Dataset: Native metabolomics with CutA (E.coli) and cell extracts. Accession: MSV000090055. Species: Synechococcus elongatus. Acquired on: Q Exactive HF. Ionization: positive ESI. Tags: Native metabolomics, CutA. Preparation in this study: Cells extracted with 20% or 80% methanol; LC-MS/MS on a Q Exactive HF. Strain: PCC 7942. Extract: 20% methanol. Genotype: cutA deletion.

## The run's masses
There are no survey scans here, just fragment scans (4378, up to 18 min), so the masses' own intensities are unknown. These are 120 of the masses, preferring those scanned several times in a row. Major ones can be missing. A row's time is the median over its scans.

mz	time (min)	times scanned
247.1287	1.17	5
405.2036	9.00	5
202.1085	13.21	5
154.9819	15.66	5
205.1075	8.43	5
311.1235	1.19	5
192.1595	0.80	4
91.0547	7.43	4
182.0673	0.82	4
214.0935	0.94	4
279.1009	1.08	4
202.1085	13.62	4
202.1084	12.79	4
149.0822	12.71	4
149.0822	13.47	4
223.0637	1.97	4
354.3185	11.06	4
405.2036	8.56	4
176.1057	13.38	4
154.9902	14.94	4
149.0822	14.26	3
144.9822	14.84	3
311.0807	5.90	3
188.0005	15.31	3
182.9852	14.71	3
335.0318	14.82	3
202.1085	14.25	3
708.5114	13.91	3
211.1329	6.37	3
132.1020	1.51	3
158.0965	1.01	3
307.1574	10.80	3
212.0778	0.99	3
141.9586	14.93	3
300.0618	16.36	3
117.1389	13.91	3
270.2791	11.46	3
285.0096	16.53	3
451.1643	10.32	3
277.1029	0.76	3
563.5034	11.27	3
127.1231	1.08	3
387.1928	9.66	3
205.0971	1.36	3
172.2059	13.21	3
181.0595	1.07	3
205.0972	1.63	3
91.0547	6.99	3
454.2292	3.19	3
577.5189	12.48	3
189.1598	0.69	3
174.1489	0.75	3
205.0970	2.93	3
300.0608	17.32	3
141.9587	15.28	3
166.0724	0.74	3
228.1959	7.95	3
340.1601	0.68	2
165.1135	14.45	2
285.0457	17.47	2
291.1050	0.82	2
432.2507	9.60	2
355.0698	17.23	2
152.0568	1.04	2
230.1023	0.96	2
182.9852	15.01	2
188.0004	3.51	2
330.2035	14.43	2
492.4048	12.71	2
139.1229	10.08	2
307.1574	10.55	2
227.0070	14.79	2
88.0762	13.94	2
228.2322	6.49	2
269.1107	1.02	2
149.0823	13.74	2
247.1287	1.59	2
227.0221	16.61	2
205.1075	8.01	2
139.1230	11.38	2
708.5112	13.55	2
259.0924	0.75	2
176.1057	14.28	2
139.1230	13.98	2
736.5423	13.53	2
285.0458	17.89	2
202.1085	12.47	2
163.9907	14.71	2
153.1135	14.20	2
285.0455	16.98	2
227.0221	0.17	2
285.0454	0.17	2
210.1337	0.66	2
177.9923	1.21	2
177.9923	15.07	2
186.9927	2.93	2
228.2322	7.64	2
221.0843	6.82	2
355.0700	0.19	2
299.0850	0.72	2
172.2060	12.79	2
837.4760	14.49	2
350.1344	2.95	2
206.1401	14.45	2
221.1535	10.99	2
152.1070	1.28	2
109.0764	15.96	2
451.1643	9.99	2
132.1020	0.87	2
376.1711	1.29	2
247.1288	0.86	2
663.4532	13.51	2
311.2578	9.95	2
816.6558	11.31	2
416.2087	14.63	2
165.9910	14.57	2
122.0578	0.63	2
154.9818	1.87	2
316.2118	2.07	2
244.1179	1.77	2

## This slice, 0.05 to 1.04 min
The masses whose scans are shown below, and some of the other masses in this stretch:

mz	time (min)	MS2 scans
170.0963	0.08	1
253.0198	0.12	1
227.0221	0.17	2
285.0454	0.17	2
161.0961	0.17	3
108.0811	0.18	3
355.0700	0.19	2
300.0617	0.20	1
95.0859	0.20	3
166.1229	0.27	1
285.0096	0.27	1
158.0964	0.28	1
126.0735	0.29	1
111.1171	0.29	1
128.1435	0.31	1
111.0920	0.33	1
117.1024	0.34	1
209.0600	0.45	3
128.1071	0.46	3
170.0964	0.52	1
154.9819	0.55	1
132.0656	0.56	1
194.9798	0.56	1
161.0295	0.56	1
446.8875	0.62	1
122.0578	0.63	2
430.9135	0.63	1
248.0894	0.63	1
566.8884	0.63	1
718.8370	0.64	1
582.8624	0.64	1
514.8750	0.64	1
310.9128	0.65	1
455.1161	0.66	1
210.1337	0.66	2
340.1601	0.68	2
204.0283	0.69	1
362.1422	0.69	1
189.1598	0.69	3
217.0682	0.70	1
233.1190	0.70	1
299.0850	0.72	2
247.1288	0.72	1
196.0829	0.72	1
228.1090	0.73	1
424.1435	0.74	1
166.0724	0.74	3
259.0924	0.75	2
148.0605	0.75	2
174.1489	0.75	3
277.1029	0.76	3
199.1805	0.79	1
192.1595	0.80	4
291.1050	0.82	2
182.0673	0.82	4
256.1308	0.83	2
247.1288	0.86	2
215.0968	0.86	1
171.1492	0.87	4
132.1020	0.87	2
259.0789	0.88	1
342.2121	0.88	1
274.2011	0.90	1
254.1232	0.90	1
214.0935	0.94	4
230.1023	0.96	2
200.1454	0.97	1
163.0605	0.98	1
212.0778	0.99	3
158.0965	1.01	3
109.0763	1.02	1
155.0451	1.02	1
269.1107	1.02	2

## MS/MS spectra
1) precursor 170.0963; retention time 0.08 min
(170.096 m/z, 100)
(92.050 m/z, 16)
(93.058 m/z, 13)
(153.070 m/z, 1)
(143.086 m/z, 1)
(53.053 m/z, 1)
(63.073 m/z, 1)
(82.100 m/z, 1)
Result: Composition C12H12N+; not identified further. Class: Benzene and substituted derivatives.
Peaks:
- 92.050: C6H6N+ (loss of C6H6)
- 93.058: C6H7N+•
- 143.086: C11H11+ (loss of HCN)
- 153.070: C12H9+ (loss of NH3)
- 170.096: C12H12N+ (precursor)

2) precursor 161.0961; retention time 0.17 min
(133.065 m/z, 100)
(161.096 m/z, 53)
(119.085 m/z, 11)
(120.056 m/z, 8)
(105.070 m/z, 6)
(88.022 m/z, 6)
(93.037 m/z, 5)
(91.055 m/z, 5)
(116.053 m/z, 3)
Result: Composition C11H13O+; not identified further.
Peaks:
- 91.055: C7H7+ (loss of C4H6O)
- 105.070: C8H9+ (loss of C3H4O)
- 119.085: C9H11+ (loss of C2H2O)
- 133.065: C9H9O+ (loss of C2H4)
- 161.096: C11H13O+ (precursor)

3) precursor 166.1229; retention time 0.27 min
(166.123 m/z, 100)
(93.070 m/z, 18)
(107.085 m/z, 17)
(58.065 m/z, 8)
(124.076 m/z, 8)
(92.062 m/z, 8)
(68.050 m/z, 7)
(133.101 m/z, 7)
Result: Composition C10H16NO+; not identified further.
Peaks:
- 58.065: C3H8N+ (loss of C7H8O)
- 68.050: C4H6N+ (loss of C6H10O)
- 92.062: C7H8+•
- 93.070: C7H9+ (loss of C3H7NO)
- 107.085: C8H11+ (loss of C2H5NO)
- 124.076: C7H10NO+ (loss of C3H6)
- 166.123: C10H16NO+ (precursor)

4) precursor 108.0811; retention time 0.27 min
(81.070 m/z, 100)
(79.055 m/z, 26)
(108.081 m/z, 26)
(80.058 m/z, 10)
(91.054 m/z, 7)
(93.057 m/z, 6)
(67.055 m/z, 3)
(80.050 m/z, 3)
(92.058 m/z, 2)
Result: Composition C7H10N+; not identified further.
Peaks:
- 79.055: C6H7+ (loss of CH3N)
- 81.070: C6H9+ (loss of HCN)
- 91.054: C7H7+ (loss of NH3)
- 108.081: C7H10N+ (precursor)

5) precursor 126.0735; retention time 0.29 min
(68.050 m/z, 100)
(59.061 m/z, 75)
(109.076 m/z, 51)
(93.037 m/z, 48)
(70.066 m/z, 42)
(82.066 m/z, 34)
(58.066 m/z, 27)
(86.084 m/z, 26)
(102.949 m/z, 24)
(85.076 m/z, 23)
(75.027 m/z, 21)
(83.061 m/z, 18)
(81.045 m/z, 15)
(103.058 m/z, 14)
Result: No confident formula. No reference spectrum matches.

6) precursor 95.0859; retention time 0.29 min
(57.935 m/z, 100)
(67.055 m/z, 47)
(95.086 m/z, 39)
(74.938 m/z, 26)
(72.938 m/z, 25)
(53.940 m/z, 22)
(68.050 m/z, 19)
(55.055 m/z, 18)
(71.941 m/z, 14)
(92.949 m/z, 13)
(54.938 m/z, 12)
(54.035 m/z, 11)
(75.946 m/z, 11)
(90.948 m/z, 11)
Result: Mass differences fit C2H4 to 67.055. No confident formula. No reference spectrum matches.

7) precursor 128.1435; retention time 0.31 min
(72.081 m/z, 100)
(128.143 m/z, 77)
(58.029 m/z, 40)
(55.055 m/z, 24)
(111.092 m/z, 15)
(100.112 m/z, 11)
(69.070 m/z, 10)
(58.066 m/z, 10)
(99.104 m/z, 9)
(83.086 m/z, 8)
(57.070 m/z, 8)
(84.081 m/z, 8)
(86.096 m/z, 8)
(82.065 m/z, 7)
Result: C8H18N+; most likely C8H17N as [M+H]+. No structure assigned.
Peaks:
- 55.055: C4H7+ (loss of C4H11N)
- 57.070: C4H9+ (loss of C4H9N)
- 58.066: C3H8N+ (loss of C5H10)
- 69.070: C5H9+ (loss of C3H9N)
- 72.081: C4H10N+ (loss of C4H8)
- 83.086: C6H11+ (loss of C2H7N)
- 84.081: C5H10N+ (loss of C3H8)
- 86.096: C5H12N+ (loss of C3H6)
- 100.112: C6H14N+ (loss of C2H4)
- 128.143: C8H18N+ (precursor)

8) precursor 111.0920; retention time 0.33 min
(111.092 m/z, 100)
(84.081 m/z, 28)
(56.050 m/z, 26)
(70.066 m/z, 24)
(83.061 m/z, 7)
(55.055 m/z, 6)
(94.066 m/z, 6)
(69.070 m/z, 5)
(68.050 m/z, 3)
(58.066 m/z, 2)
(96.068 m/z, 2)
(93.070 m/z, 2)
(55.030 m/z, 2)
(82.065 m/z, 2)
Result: Composition C6H11N2+; not identified further.
Peaks:
- 55.030: C2H3N2+ (loss of C4H8)
- 55.055: C4H7+ (loss of C2H4N2)
- 56.050: C3H6N+ (loss of C3H5N)
- 58.066: C3H8N+ (loss of C3H3N)
- 68.050: C4H6N+ (loss of C2H5N)
- 69.070: C5H9+ (loss of CH2N2)
- 70.066: C4H8N+ (loss of C2H3N)
- 82.065: C5H8N+ (loss of CH3N)
- 83.061: C4H7N2+ (loss of C2H4)
- 84.081: C5H10N+ (loss of HCN)
- 94.066: C6H8N+ (loss of NH3)
- 111.092: C6H11N2+ (precursor)

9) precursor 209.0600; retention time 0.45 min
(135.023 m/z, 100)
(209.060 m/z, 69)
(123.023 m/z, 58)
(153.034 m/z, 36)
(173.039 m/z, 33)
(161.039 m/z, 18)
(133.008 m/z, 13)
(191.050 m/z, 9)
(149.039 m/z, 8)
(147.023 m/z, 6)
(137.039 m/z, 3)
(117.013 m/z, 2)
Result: The ion is best explained as C14H9O2+.

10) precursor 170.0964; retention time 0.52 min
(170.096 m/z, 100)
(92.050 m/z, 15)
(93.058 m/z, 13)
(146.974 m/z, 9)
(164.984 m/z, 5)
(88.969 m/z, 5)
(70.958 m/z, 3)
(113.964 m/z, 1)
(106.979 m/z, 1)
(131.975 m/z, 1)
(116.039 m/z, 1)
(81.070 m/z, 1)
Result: Composition C12H12N+; not identified further. Class: Benzene and substituted derivatives.
Peaks:
- 81.070: C6H9+ (loss of C6H3N)
- 92.050: C6H6N+ (loss of C6H6)
- 93.058: C6H7N+•
- 170.096: C12H12N+ (precursor)

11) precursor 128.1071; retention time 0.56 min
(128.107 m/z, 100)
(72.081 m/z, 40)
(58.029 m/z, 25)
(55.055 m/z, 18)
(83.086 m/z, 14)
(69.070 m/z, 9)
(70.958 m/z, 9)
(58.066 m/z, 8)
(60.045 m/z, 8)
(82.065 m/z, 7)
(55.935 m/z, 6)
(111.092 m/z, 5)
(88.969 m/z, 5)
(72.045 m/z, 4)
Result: Composition C7H14NO+; not identified further.
Peaks:
- 55.055: C4H7+ (loss of C3H7NO)
- 58.029: C2H4NO+ (loss of C5H10)
- 58.066: C3H8N+ (loss of C4H6O)
- 60.045: C2H6NO+ (loss of C5H8)
- 69.070: C5H9+ (loss of C2H5NO)
- 72.045: C3H6NO+ (loss of C4H8)
- 72.081: C4H10N+ (loss of C3H4O)
- 82.065: C5H8N+ (loss of C2H6O)
- 83.086: C6H11+ (loss of CH3NO)
- 128.107: C7H14NO+ (precursor)

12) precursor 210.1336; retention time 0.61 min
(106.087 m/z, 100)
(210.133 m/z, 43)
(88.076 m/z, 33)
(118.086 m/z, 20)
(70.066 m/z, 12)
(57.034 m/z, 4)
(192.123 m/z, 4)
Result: Composition C8H20NO5+; not identified further. Class: Organonitrogen compounds.
Peaks:
- 57.034: C3H5O+
- 70.066: C4H8N+
- 88.076: C4H10NO+ (loss of C4H10O4)
- 106.087: C4H12NO2+ (loss of C4H8O3)
- 118.086: C5H12NO2+ (loss of C3H8O3)
- 192.123: C8H18NO4+ (loss of H2O)
- 210.133: C8H20NO5+ (precursor)

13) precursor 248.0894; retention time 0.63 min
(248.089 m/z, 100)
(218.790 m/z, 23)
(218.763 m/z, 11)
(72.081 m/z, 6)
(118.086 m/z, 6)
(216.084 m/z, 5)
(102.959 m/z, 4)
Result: Composition C8H19KNO5+; not identified further. This ion alone may not settle the call.

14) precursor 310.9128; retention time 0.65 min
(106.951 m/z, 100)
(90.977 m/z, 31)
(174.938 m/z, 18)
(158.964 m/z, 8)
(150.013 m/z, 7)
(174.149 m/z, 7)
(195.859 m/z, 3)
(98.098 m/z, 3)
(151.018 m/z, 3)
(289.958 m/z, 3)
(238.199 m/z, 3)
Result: Reads as inorganic or metal-containing ion.

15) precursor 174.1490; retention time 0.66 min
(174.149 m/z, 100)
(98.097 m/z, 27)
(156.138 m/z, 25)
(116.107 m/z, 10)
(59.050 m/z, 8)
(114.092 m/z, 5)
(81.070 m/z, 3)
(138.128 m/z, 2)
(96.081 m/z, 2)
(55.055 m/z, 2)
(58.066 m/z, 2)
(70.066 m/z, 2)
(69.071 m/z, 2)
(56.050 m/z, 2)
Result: Composition C9H20NO2+; not identified further.
Peaks:
- 55.055: C4H7+ (loss of C5H13NO2)
- 56.050: C3H6N+ (loss of C6H14O2)
- 58.066: C3H8N+ (loss of C6H12O2)
- 59.050: C3H7O+ (loss of C6H13NO)
- 69.071: C5H9+ (loss of C4H11NO2)
- 70.066: C4H8N+ (loss of C5H12O2)
- 81.070: C6H9+
- 96.081: C6H10N+
- 98.097: C6H12N+ (loss of C3H8O2)
- 114.092: C6H12NO+ (loss of C3H8O)
- 116.107: C6H14NO+ (loss of C3H6O)
- 138.128: C9H16N+ (loss of 2 H2O)
- 156.138: C9H18NO+ (loss of H2O)
- 174.149: C9H20NO2+ (precursor)

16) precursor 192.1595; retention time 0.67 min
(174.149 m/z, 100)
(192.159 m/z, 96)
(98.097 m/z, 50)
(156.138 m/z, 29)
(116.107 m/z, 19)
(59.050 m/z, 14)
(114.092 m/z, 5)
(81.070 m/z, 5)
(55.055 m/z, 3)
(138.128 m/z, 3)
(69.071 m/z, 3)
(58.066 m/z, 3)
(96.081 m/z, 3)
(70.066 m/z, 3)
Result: Level 2: Triisopropanolamine | C9H21NO3 | [M+H]+ | CC(O)CN(CC(C)O)CC(C)O.
Peaks:
- 59.050: C3H7O+ (loss of C6H15NO2)
- 81.070: C6H9+
- 96.081: C6H10N+
- 98.097: C6H12N+
- 114.092: C6H12NO+
- 116.107: C6H14NO+ (loss of C3H8O2)
- 138.128: C9H16N+ (loss of 3 H2O)
- 156.138: C9H18NO+ (loss of 2 H2O)
- 174.149: C9H20NO2+ (loss of H2O)
- 192.159: C9H22NO3+ (precursor)

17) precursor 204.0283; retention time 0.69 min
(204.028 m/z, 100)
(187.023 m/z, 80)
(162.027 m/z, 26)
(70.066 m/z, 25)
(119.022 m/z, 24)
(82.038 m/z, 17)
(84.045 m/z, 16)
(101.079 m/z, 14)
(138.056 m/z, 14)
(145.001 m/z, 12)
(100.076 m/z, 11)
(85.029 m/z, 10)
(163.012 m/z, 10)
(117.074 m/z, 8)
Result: Composition C6H7KN5O+; not identified further. This ion alone may not settle the call.

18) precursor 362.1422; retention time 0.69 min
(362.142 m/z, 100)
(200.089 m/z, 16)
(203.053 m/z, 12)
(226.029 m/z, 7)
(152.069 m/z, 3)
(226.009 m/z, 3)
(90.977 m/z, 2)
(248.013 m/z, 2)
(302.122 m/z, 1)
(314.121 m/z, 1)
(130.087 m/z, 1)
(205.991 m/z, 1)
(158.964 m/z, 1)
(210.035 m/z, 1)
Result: C13H25NNaO9+; most likely C13H25NO9 as [M+Na]+. No structure assigned.
Peaks:
- 130.087: C6H12NO2+
- 152.069: C6H11NNaO2+
- 200.089: C7H15NNaO4+ (loss of C6H10O5)
- 203.053: C6H12NaO6+ (loss of C7H13NO3)
- 205.991: C3H5NNaO8+ (loss of C10H20O)
- 302.122: C11H21NNaO7+ (loss of C2H4O2)
- 314.121: C12H21NNaO7+ (loss of CH4O2)
- 362.142: C13H25NNaO9+ (precursor)

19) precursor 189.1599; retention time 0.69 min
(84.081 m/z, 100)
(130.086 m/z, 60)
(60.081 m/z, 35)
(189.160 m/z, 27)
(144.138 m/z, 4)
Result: Composition C9H21N2O2+; not identified further. Class: Carboxylic acids and derivatives.
Peaks:
- 60.081: C3H10N+ (loss of C6H11NO2)
- 84.081: C5H10N+ (loss of C4H11NO2)
- 130.086: C6H12NO2+ (loss of C3H9N)
- 189.160: C9H21N2O2+ (precursor)

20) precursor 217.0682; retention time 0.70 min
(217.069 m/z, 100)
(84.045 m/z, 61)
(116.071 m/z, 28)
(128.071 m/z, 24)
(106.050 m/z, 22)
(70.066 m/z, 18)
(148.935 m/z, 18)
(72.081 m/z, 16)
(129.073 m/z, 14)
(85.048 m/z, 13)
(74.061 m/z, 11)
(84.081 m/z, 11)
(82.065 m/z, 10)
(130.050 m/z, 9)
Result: By mass alone: 106.050 C3H8NO3+, 82.065 C5H8N+, 74.061 C3H8NO+, 70.066 C4H8N+. No confident formula. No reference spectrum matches.

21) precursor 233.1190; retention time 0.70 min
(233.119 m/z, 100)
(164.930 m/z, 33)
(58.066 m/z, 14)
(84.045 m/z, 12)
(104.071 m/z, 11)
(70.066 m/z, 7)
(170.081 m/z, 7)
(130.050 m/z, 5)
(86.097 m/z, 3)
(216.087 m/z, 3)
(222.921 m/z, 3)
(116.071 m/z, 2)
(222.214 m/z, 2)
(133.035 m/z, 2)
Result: No confident formula. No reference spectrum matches.

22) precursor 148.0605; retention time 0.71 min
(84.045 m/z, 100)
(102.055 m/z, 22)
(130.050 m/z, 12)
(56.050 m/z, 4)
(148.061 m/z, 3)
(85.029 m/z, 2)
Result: C5H9NO4, seen as [M+H]+. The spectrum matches glutamic acid, NC(CCC(=O)O)C(=O)O (MSI level 2). No standard was run, so an isomer is possible. Compound class: Organic acids and derivatives > Carboxylic acids and derivatives.
Peaks:
- 56.050: C3H6N+ (loss of C2H4O4)
- 84.045: C4H6NO+ (loss of CH2O2 + H2O)
- 85.029: C4H5O2+ (loss of CH5NO2)
- 102.055: C4H8NO2+ (loss of CH2O2)
- 130.050: C5H8NO3+ (loss of H2O)
- 148.061: C5H10NO4+ (precursor)

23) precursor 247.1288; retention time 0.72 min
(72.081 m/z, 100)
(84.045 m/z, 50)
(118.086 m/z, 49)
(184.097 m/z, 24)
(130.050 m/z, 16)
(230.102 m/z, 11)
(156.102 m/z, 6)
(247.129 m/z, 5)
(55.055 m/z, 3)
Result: Likely gamma-glutamylvaline, CC(C)C(NC(=O)CCC(N)C(=O)O)C(=O)O (C10H18N2O5, [M+H]+). Class: Carboxylic acids and derivatives.
Possible structures for C10H18N2O5 [M+H]+ (probability):
- gamma-glutamylvaline, CC(C)C(NC(=O)CCC(N)C(=O)O)C(=O)O, p=0.71
- 2-amino-5-[[(1S)-1-carboxybutyl]amino]-5-oxopentanoic acid, CCCC(NC(=O)CCC(N)C(=O)O)C(=O)O, p=0.04
- not listed, p=0.25
Peaks:
- 72.081: C4H10N+ valine immonium
- 84.045: C4H6NO+ (loss of C6H13NO4)
- 118.086: C5H12NO2+ from *NC(C(=O)O)C(C)C
- 130.050: C5H8NO3+ from *C(=O)CCC(N)C(=O)O
- 156.102: C8H14NO2+ (loss of C2H5NO3)
- 184.097: C9H14NO3+ (loss of CH5NO2)
- 230.102: C10H16NO5+ (loss of NH3)
- 247.129: C10H19N2O5+ (precursor)

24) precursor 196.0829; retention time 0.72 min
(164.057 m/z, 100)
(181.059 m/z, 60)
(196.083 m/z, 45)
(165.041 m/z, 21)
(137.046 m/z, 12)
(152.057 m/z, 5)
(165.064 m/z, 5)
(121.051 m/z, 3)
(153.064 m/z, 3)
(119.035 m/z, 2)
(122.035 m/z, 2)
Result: Composition C7H10N5O2+; not identified further.
Peaks:
- 137.046: C5H5N4O+ (loss of C2H5NO)
- 152.057: C5H6N5O+ (loss of C2H4O)
- 164.057: C6H6N5O+ (loss of CH4O)
- 165.041: C6H5N4O2+ (loss of CH5N)
- 181.059: C6H7N5O2+•
- 196.083: C7H10N5O2+ (precursor)

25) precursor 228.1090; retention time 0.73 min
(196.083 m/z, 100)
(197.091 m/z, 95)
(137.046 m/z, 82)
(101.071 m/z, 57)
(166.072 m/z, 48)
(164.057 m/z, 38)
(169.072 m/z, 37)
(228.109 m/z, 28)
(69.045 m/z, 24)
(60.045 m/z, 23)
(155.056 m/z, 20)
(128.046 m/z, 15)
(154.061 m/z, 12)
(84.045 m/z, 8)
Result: C8H14N5O3+; most likely C8H13N5O3 as [M+H]+. No structure assigned.
Peaks:
- 60.045: C2H6NO+ (loss of C6H8N4O2)
- 69.045: C3H5N2+ (loss of C5H9N3O3)
- 84.045: C4H6NO+ (loss of C4H8N4O2)
- 101.071: C4H9N2O+ (loss of C4H5N3O2)
- 128.046: C4H6N3O2+ (loss of C4H8N2O)
- 137.046: C5H5N4O+ (loss of C3H9NO2)
- 154.061: C6H8N3O2+ (loss of C2H6N2O)
- 155.056: C5H7N4O2+ (loss of C3H7NO)
- 164.057: C6H6N5O+
- 166.072: C6H8N5O+ (loss of C2H6O2)
- 169.072: C6H9N4O2+ (loss of C2H5NO)
- 196.083: C7H10N5O2+ (loss of CH4O)
- 197.091: C7H11N5O2+•
- 228.109: C8H14N5O3+ (precursor)

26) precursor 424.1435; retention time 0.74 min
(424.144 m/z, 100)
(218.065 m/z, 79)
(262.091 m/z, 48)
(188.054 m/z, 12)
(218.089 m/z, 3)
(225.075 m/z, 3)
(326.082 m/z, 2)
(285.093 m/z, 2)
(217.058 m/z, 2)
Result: C15H23N5NaO8+; most likely C15H23N5O8 as [M+Na]+. No structure assigned. Class: Pteridines and derivatives. This ion alone may not settle the call.
Peaks:
- 218.065: C7H9N5NaO2+
- 262.091: C9H13N5NaO3+ (loss of C6H10O5)
- 424.144: C15H23N5NaO8+ (precursor)

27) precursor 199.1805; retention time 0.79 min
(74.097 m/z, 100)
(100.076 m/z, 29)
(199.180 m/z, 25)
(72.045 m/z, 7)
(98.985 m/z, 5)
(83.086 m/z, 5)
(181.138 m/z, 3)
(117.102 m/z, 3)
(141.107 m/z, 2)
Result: C11H23N2O+; most likely C11H22N2O as [M+H]+. No structure assigned. Class: Organic carbonic acids and derivatives.
Possible structures for C11H22N2O [M+H]+ (probability):
- 3-cyclohexyl-1,1-diethylurea, CCN(CC)C(=O)NC1CCCCC1, p=0.20
- not listed, p=0.80
Peaks:
- 72.045: C3H6NO+ (loss of C8H17N)
- 74.097: C4H12N+ (loss of C7H11NO)
- 83.086: C6H11+ (loss of C5H12N2O)
- 100.076: C5H10NO+ (loss of C6H13N)
- 199.180: C11H23N2O+ (precursor)

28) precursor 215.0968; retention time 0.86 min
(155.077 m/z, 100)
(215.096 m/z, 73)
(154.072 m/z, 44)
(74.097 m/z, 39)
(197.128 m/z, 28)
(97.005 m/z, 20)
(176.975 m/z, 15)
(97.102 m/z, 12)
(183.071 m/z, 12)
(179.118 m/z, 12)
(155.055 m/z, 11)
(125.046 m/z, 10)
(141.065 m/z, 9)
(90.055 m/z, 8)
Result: Composition C7H12N5O3+; not identified further. What was isolated is the M+1 isotope of that ion.

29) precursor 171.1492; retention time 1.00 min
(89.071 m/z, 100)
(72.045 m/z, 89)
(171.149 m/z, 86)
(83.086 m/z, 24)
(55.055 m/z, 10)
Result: C9H19N2O+; most likely C9H18N2O as [M+H]+. No structure assigned.
Possible structures for C9H18N2O [M+H]+ (probability):
- 3-Cyclohexyl-1,1-dimethylurea, CN(C)C(=O)NC1CCCCC1, p=0.28
- not listed, p=0.72
Peaks:
- 55.055: C4H7+ (loss of C5H12N2O)
- 72.045: C3H6NO+ (loss of C6H13N)
- 83.086: C6H11+ (loss of C3H8N2O)
- 89.071: C3H9N2O+ (loss of C6H10)
- 171.149: C9H19N2O+ (precursor)

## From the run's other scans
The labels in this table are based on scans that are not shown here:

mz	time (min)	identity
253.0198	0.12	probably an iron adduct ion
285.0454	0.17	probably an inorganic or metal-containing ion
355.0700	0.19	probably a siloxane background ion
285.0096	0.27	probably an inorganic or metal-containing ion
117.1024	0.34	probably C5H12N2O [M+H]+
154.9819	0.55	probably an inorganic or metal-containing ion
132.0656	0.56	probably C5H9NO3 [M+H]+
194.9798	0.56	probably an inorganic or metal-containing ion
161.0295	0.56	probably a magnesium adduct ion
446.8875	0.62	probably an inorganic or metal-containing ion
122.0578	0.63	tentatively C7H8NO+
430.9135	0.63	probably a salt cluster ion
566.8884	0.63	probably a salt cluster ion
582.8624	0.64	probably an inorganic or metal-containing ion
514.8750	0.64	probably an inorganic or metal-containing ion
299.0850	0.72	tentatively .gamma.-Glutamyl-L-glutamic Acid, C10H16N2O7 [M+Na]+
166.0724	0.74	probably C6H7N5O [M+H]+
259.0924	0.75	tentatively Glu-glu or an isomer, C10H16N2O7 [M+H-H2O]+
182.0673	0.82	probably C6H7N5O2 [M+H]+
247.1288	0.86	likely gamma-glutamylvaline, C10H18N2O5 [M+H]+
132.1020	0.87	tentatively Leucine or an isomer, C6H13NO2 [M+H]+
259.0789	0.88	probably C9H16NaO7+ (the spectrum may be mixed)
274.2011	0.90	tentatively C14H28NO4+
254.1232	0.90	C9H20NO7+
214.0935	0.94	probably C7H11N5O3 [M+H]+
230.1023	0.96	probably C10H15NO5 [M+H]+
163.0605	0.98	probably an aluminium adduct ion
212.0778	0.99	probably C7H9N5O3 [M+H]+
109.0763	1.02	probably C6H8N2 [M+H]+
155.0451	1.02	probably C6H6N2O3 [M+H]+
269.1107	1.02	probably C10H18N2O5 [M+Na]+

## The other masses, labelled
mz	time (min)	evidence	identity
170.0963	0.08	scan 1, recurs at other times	C12H12N+ (perhaps background, or a peak's tail)
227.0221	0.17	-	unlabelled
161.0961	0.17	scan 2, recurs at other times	C11H13O+ (perhaps background, or a peak's tail)
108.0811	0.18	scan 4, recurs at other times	C7H10N+ (perhaps background, or a peak's tail)
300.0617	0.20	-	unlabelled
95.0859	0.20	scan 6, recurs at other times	unlabelled (perhaps background, or a peak's tail)
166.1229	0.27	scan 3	C10H16NO+
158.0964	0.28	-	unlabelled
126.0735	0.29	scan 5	unlabelled
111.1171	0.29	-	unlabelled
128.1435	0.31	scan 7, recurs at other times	probably C8H17N [M+H]+ (perhaps background, or a peak's tail)
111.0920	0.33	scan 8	C6H11N2+
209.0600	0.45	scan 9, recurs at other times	C14H9O2+ (perhaps background, or a peak's tail)
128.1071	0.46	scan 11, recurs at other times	C7H14NO+ (perhaps background, or a peak's tail)
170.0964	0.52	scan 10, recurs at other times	C12H12N+ (perhaps background, or a peak's tail)
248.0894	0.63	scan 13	probably C8H19KNO5+
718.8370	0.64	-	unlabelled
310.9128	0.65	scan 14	probably an inorganic or metal-containing ion
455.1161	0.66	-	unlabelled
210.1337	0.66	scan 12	C8H20NO5+
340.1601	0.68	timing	probably [M+H]+ of the molecule that gives 362.1422 (C13H25NO9)
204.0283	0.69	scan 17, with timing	probably [M+K]+ of the molecule that gives 166.0724 (C6H7N5O)
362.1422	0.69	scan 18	probably C13H25NO9 [M+Na]+
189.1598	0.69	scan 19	C9H21N2O2+
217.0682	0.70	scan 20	unlabelled
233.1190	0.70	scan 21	unlabelled
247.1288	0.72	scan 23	likely gamma-glutamylvaline, C10H18N2O5 [M+H]+
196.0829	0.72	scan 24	C7H10N5O2+
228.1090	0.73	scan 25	probably C8H13N5O3 [M+H]+
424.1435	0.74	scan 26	probably C15H23N5O8 [M+Na]+
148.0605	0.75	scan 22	putatively glutamic acid, C5H9NO4 [M+H]+
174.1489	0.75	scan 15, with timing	probably [M+H-H2O]+ of the molecule that gives 192.1595 (putatively Triisopropanolamine), usually a lab contaminant
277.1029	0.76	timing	probably [M+H]+ of the molecule that gives 299.0850 (tentatively .gamma.-Glutamyl-L-glutamic Acid)
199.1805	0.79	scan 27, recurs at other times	probably C11H22N2O [M+H]+ (perhaps background, or a peak's tail)
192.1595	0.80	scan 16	putatively Triisopropanolamine, C9H21NO3 [M+H]+, usually a lab contaminant
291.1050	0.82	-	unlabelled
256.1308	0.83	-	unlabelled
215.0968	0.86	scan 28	perhaps an isotope peak of C7H12N5O3+
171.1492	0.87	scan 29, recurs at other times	probably C9H18N2O [M+H]+ (perhaps background, or a peak's tail)
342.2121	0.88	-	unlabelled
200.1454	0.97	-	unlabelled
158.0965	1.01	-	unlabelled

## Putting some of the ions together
- At 0.69 min, 2 masses probably come from one molecule, C13H25NO9: 362.1422 [M+Na]+ and 340.1601 [M+H]+.
- At 0.72 min, 2 masses probably come from one molecule, tentatively .gamma.-Glutamyl-L-glutamic Acid (C10H16N2O7): 299.0850 [M+Na]+ and 277.1029 [M+H]+.
- At 0.74 min, 2 masses probably come from one molecule, C6H7N5O: 166.0724 [M+H]+ and 204.0283 [M+K]+.
- At 0.80 min, 2 masses probably come from one molecule, putatively Triisopropanolamine (C9H21NO3), usually a lab contaminant: 192.1595 [M+H]+ and 174.1489 [M+H-H2O]+.